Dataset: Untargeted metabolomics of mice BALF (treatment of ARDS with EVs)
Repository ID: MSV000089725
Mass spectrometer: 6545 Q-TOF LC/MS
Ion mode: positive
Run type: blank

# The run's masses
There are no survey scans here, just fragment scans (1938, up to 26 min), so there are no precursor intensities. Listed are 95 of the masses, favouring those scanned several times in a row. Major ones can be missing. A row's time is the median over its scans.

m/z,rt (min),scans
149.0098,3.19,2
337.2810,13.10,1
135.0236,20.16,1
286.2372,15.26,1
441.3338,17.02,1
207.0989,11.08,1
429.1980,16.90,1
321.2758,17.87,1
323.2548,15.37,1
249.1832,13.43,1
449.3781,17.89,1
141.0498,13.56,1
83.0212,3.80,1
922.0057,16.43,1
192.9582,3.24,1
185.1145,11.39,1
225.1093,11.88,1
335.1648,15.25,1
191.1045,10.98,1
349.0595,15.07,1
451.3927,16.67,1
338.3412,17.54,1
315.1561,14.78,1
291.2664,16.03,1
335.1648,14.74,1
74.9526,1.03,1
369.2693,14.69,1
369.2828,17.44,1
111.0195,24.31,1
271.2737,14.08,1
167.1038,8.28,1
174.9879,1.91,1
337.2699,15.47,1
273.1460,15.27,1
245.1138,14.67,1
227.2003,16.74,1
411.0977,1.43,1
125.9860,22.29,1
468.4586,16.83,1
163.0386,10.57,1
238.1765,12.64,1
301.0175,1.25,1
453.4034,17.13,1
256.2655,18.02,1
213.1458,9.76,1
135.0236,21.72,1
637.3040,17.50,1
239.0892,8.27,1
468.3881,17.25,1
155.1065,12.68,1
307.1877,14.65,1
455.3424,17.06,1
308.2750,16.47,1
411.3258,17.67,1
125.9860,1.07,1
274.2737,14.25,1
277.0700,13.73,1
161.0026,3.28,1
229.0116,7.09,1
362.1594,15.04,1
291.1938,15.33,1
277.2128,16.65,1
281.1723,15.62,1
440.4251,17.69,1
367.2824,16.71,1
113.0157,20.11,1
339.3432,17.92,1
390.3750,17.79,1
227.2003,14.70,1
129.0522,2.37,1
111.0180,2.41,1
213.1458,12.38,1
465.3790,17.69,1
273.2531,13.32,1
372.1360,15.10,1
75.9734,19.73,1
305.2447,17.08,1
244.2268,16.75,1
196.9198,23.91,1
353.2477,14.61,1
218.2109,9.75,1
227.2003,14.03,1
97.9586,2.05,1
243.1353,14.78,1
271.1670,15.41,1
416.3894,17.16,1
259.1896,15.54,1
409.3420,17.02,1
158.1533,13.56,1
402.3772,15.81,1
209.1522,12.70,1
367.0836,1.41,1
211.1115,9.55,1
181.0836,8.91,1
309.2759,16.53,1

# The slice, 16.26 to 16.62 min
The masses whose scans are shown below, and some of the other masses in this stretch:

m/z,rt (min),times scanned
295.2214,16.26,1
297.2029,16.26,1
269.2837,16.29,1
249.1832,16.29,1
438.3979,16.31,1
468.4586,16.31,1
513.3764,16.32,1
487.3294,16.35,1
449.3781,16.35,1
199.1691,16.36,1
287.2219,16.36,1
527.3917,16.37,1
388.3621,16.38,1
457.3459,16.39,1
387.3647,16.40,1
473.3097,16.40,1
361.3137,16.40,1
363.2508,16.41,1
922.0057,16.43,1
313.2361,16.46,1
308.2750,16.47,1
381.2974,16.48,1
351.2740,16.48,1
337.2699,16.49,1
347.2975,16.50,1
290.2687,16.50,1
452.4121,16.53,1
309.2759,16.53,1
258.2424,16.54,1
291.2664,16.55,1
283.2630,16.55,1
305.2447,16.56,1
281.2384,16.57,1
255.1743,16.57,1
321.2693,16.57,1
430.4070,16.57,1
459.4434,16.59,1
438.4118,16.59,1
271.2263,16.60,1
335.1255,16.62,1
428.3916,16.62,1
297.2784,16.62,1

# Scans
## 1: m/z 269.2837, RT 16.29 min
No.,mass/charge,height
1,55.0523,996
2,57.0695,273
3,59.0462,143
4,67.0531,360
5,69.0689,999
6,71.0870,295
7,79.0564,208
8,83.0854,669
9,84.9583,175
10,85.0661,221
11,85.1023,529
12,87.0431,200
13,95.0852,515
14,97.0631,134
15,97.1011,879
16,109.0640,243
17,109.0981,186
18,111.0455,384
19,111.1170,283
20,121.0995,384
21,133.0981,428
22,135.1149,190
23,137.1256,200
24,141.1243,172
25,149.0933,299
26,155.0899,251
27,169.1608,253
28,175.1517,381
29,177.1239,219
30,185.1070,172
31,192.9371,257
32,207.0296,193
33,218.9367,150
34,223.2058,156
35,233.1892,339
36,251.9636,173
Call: Peaks explained: 97.1011 C7H13+, 83.0854 C6H11+, 69.0689 C5H9+. Tentative composition C18H37O+. Much of the strong signal is not assigned to this ion.

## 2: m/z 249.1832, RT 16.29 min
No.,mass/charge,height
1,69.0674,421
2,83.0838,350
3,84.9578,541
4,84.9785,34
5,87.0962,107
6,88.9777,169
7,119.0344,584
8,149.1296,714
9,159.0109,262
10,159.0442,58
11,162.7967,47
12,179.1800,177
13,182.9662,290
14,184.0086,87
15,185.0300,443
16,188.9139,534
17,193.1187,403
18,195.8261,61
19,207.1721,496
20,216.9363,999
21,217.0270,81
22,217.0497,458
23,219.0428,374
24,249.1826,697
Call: Mass differences fit C2H2O to 207.1721, C4H8 to 193.1187.

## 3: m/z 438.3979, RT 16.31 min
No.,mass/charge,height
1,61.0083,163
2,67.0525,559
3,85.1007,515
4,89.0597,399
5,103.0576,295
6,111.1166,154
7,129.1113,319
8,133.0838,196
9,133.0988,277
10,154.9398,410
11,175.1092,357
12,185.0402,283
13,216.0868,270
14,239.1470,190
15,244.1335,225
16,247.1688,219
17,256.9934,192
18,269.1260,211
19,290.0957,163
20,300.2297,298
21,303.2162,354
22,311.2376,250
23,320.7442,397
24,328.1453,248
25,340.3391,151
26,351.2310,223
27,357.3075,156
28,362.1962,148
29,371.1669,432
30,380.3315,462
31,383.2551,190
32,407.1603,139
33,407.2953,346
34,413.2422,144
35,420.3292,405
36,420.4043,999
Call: Not annotated.

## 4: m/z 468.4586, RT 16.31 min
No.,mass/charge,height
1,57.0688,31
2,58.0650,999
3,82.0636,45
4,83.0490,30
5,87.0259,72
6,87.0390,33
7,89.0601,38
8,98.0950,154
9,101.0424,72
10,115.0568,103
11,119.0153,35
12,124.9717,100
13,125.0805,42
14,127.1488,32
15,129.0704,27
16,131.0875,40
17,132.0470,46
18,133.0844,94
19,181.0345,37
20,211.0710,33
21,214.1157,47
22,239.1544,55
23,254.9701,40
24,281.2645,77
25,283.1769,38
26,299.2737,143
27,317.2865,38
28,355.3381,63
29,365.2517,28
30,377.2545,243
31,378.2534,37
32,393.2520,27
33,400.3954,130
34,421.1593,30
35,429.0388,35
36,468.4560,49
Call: Mass differences fit C5H8 to 400.3954. Tentative formulas, best first: C33H58N+ 0.15.

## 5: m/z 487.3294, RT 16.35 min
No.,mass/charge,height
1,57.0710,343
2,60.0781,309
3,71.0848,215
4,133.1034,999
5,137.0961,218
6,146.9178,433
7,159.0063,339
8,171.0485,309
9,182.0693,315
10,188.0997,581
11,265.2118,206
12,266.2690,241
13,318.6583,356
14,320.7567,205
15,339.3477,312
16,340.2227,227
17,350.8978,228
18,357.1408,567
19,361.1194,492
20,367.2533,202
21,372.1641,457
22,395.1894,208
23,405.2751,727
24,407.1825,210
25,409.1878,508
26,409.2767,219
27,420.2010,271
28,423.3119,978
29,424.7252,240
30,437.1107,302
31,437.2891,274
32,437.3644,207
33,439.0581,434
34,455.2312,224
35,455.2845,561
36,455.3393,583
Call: Mass differences fit CH2O2 + H2O to 423.3119.

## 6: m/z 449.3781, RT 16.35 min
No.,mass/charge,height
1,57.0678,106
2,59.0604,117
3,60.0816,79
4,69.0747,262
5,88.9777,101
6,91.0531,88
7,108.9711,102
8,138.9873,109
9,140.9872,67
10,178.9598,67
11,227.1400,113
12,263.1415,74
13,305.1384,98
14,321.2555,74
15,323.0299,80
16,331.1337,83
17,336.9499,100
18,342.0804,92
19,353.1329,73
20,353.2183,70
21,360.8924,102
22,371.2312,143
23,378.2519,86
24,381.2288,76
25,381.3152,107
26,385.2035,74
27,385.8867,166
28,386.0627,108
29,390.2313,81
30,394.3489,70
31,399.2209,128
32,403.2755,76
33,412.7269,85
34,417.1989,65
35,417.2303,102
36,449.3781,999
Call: Mass differences fit C5H8 to 381.3152.

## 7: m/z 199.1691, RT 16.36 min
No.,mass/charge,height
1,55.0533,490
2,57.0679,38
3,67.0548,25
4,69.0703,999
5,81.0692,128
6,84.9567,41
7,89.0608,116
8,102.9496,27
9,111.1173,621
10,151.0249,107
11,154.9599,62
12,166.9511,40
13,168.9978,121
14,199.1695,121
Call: Peaks explained: 111.1173 C8H15+, 69.0703 C5H9+, 55.0533 C4H7+. Ion formula C12H23O2+; adduct and structure open.
Chance of each structure for C12H24O3 [M+H-H2O]+:
CC(C)C(=O)OCC(C)(C)C(O)C(C)C: 0.16
something else: 0.84

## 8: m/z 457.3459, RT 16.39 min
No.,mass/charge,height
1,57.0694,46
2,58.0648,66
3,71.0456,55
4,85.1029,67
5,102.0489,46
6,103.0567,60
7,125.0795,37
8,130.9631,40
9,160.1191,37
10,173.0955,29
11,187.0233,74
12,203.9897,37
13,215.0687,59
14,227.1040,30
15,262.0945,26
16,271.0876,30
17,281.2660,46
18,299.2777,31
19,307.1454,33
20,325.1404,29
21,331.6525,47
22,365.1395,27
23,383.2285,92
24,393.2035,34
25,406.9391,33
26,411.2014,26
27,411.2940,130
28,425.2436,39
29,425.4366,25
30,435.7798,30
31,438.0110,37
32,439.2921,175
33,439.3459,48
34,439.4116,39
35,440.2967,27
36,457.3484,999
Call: No confident match or formula.

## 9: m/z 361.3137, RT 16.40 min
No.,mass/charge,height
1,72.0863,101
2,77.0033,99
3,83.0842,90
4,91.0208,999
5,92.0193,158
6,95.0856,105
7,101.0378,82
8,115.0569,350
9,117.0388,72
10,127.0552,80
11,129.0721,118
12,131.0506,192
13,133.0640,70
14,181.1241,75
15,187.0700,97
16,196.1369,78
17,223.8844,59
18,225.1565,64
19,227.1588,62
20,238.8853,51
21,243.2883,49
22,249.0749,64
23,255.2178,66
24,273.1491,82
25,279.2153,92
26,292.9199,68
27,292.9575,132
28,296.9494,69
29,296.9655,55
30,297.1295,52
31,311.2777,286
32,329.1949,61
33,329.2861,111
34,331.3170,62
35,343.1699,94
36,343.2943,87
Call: Mass differences fit CH4O to 329.2861.

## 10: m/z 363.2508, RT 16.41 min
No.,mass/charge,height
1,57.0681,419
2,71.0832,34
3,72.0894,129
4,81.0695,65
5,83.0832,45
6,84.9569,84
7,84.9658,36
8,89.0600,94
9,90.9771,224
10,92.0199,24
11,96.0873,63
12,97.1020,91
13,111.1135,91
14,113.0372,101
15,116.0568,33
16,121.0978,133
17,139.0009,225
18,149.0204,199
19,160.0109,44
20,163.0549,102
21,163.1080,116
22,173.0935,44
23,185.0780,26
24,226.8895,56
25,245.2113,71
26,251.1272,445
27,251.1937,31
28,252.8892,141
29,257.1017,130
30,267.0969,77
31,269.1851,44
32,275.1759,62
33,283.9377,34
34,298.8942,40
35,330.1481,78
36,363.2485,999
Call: Fragments: 251.1272 C12H20NaO4+, 149.0204 C6H6NaO3+, 139.0009 C4H4NaO4+. Tentative composition C20H36NaO4+.

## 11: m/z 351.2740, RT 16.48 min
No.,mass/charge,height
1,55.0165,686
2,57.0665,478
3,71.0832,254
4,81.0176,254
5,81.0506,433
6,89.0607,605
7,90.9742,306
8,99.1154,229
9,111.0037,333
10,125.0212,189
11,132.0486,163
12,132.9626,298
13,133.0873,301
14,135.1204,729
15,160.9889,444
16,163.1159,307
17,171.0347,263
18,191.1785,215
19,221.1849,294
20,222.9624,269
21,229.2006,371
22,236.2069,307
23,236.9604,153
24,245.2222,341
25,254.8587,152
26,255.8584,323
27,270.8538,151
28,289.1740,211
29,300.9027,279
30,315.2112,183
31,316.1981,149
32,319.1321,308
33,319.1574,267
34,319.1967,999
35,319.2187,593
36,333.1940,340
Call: No annotation.

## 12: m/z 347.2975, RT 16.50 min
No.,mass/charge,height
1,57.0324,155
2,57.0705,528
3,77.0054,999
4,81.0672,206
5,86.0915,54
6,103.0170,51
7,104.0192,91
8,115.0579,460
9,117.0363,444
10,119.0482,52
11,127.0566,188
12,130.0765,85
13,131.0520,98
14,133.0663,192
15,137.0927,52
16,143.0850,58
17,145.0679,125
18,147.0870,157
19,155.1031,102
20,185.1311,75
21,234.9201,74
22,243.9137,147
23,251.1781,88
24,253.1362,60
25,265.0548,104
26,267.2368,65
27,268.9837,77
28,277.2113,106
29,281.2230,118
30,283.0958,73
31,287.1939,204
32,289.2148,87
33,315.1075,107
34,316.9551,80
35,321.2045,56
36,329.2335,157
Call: No confident match or formula.

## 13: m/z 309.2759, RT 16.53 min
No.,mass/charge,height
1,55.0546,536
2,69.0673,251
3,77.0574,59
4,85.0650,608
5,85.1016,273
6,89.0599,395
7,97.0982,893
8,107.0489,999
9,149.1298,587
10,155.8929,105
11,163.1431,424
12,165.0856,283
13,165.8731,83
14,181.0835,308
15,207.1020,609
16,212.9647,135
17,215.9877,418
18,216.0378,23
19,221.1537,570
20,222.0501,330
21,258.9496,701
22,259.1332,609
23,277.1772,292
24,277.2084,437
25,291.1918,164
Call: No confident match or formula.

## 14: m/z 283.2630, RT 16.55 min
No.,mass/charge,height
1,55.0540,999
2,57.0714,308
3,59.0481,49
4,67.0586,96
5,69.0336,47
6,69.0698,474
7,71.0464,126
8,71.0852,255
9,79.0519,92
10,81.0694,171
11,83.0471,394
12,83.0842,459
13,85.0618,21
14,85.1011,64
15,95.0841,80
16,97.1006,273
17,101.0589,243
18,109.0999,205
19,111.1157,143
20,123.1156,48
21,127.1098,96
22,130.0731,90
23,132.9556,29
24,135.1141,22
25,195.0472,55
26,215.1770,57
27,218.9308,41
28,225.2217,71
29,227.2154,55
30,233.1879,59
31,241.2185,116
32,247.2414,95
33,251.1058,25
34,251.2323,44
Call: Peaks explained: 69.0698 C5H9+, 55.0540 C4H7+. C18H35O2+; most likely C18H34O2 as [M+H]+. No structure assigned.
Chance of each structure for C18H34O2 [M+H]+:
6,10,14-trimethylpentadecane-2,4-dione, CC(=O)CC(=O)CC(C)CCCC(C)CCCC(C)C: 0.07
6,10,13-trimethylpentadecane-2,4-dione, CCC(C)CCC(C)CCCC(C)CC(=O)CC(C)=O: 0.04
something else: 0.89

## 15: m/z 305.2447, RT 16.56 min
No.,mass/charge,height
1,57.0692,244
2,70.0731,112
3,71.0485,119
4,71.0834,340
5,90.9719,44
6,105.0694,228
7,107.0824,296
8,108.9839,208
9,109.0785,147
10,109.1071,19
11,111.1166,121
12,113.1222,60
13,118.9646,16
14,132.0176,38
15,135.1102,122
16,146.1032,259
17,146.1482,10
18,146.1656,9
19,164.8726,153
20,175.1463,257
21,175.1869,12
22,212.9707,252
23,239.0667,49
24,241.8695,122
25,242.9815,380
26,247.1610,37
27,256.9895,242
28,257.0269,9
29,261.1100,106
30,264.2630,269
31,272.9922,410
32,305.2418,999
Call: Appears at about the same time as scan 14, and the two masses fit one molecule, C18H34O2, as [M+H]+ there and [M+Na]+ here. Without that clue: Not annotated.

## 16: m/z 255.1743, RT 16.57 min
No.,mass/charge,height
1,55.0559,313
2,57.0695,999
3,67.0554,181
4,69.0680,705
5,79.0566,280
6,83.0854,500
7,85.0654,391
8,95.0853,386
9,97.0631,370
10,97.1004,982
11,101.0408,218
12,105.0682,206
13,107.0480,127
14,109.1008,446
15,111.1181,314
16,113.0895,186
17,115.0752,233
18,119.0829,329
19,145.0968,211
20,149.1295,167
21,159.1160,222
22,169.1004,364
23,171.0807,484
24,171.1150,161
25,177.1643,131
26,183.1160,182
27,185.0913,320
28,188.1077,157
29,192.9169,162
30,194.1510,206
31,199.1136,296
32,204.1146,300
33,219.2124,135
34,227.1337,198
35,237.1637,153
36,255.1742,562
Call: Mass differences fit H2O to 237.1637.

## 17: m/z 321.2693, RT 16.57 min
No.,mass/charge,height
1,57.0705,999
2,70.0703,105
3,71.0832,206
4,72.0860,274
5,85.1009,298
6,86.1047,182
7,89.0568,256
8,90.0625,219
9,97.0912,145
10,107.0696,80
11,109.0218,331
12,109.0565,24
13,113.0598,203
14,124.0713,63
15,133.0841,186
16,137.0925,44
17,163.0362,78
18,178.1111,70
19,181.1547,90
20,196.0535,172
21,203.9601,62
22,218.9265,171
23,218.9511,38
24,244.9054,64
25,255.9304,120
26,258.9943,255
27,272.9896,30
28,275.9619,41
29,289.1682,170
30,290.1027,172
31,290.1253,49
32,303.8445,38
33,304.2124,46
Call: No annotation.

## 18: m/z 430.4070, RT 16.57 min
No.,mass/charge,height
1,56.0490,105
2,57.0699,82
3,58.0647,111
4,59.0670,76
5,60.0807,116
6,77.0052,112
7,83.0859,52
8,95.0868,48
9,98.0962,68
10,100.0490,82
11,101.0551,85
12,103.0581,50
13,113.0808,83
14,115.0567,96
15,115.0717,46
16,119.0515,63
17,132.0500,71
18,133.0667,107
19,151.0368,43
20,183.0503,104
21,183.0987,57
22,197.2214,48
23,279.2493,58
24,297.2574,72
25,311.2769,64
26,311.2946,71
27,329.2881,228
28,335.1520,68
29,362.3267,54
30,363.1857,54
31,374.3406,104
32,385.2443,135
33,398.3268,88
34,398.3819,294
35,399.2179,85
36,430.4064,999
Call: Mass differences fit CH4O to 398.3819.

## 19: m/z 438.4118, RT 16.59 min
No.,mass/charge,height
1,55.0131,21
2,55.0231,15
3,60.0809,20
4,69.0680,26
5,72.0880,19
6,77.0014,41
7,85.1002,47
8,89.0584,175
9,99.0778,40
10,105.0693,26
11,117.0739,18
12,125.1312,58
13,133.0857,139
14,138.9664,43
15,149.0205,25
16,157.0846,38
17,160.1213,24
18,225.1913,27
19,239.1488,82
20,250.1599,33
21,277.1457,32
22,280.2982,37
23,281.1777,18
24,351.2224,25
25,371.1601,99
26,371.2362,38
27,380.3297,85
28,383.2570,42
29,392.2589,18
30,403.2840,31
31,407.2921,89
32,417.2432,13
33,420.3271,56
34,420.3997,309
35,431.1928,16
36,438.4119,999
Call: Mass differences fit H2O to 420.3997.

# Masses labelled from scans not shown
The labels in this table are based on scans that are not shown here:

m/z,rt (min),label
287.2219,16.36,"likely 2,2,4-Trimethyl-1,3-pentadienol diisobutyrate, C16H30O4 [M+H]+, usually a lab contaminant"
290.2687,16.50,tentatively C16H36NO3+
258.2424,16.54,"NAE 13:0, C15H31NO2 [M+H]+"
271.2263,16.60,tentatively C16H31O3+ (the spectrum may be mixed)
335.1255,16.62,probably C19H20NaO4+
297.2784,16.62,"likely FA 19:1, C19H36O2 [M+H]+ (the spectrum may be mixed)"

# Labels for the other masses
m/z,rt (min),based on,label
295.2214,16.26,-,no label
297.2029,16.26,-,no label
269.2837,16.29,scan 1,tentatively C18H37O+ (the spectrum may be mixed)
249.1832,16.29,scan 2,no label
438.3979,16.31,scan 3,no label
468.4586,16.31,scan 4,no label
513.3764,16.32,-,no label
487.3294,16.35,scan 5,no label
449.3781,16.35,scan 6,no label
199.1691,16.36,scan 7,C12H23O2+
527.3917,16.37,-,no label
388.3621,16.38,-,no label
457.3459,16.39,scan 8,no label
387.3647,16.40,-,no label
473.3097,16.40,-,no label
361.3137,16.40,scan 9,no label
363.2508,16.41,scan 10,tentatively C20H36NaO4+
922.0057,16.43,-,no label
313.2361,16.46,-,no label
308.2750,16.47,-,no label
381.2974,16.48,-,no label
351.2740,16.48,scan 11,no label
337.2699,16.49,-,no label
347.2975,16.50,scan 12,no label
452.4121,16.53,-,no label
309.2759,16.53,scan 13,no label
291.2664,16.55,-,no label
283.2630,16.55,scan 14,probably C18H34O2 [M+H]+
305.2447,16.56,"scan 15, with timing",probably [M+Na]+ of the molecule that gives 283.2630 (C18H34O2)
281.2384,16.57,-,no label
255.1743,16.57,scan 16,no label
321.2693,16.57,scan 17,no label
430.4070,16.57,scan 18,no label
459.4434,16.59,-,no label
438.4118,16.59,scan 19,no label
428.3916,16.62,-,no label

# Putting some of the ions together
- At 16.55 min, 2 masses probably come from one molecule, C18H34O2: 283.2630 [M+H]+ and 305.2447 [M+Na]+.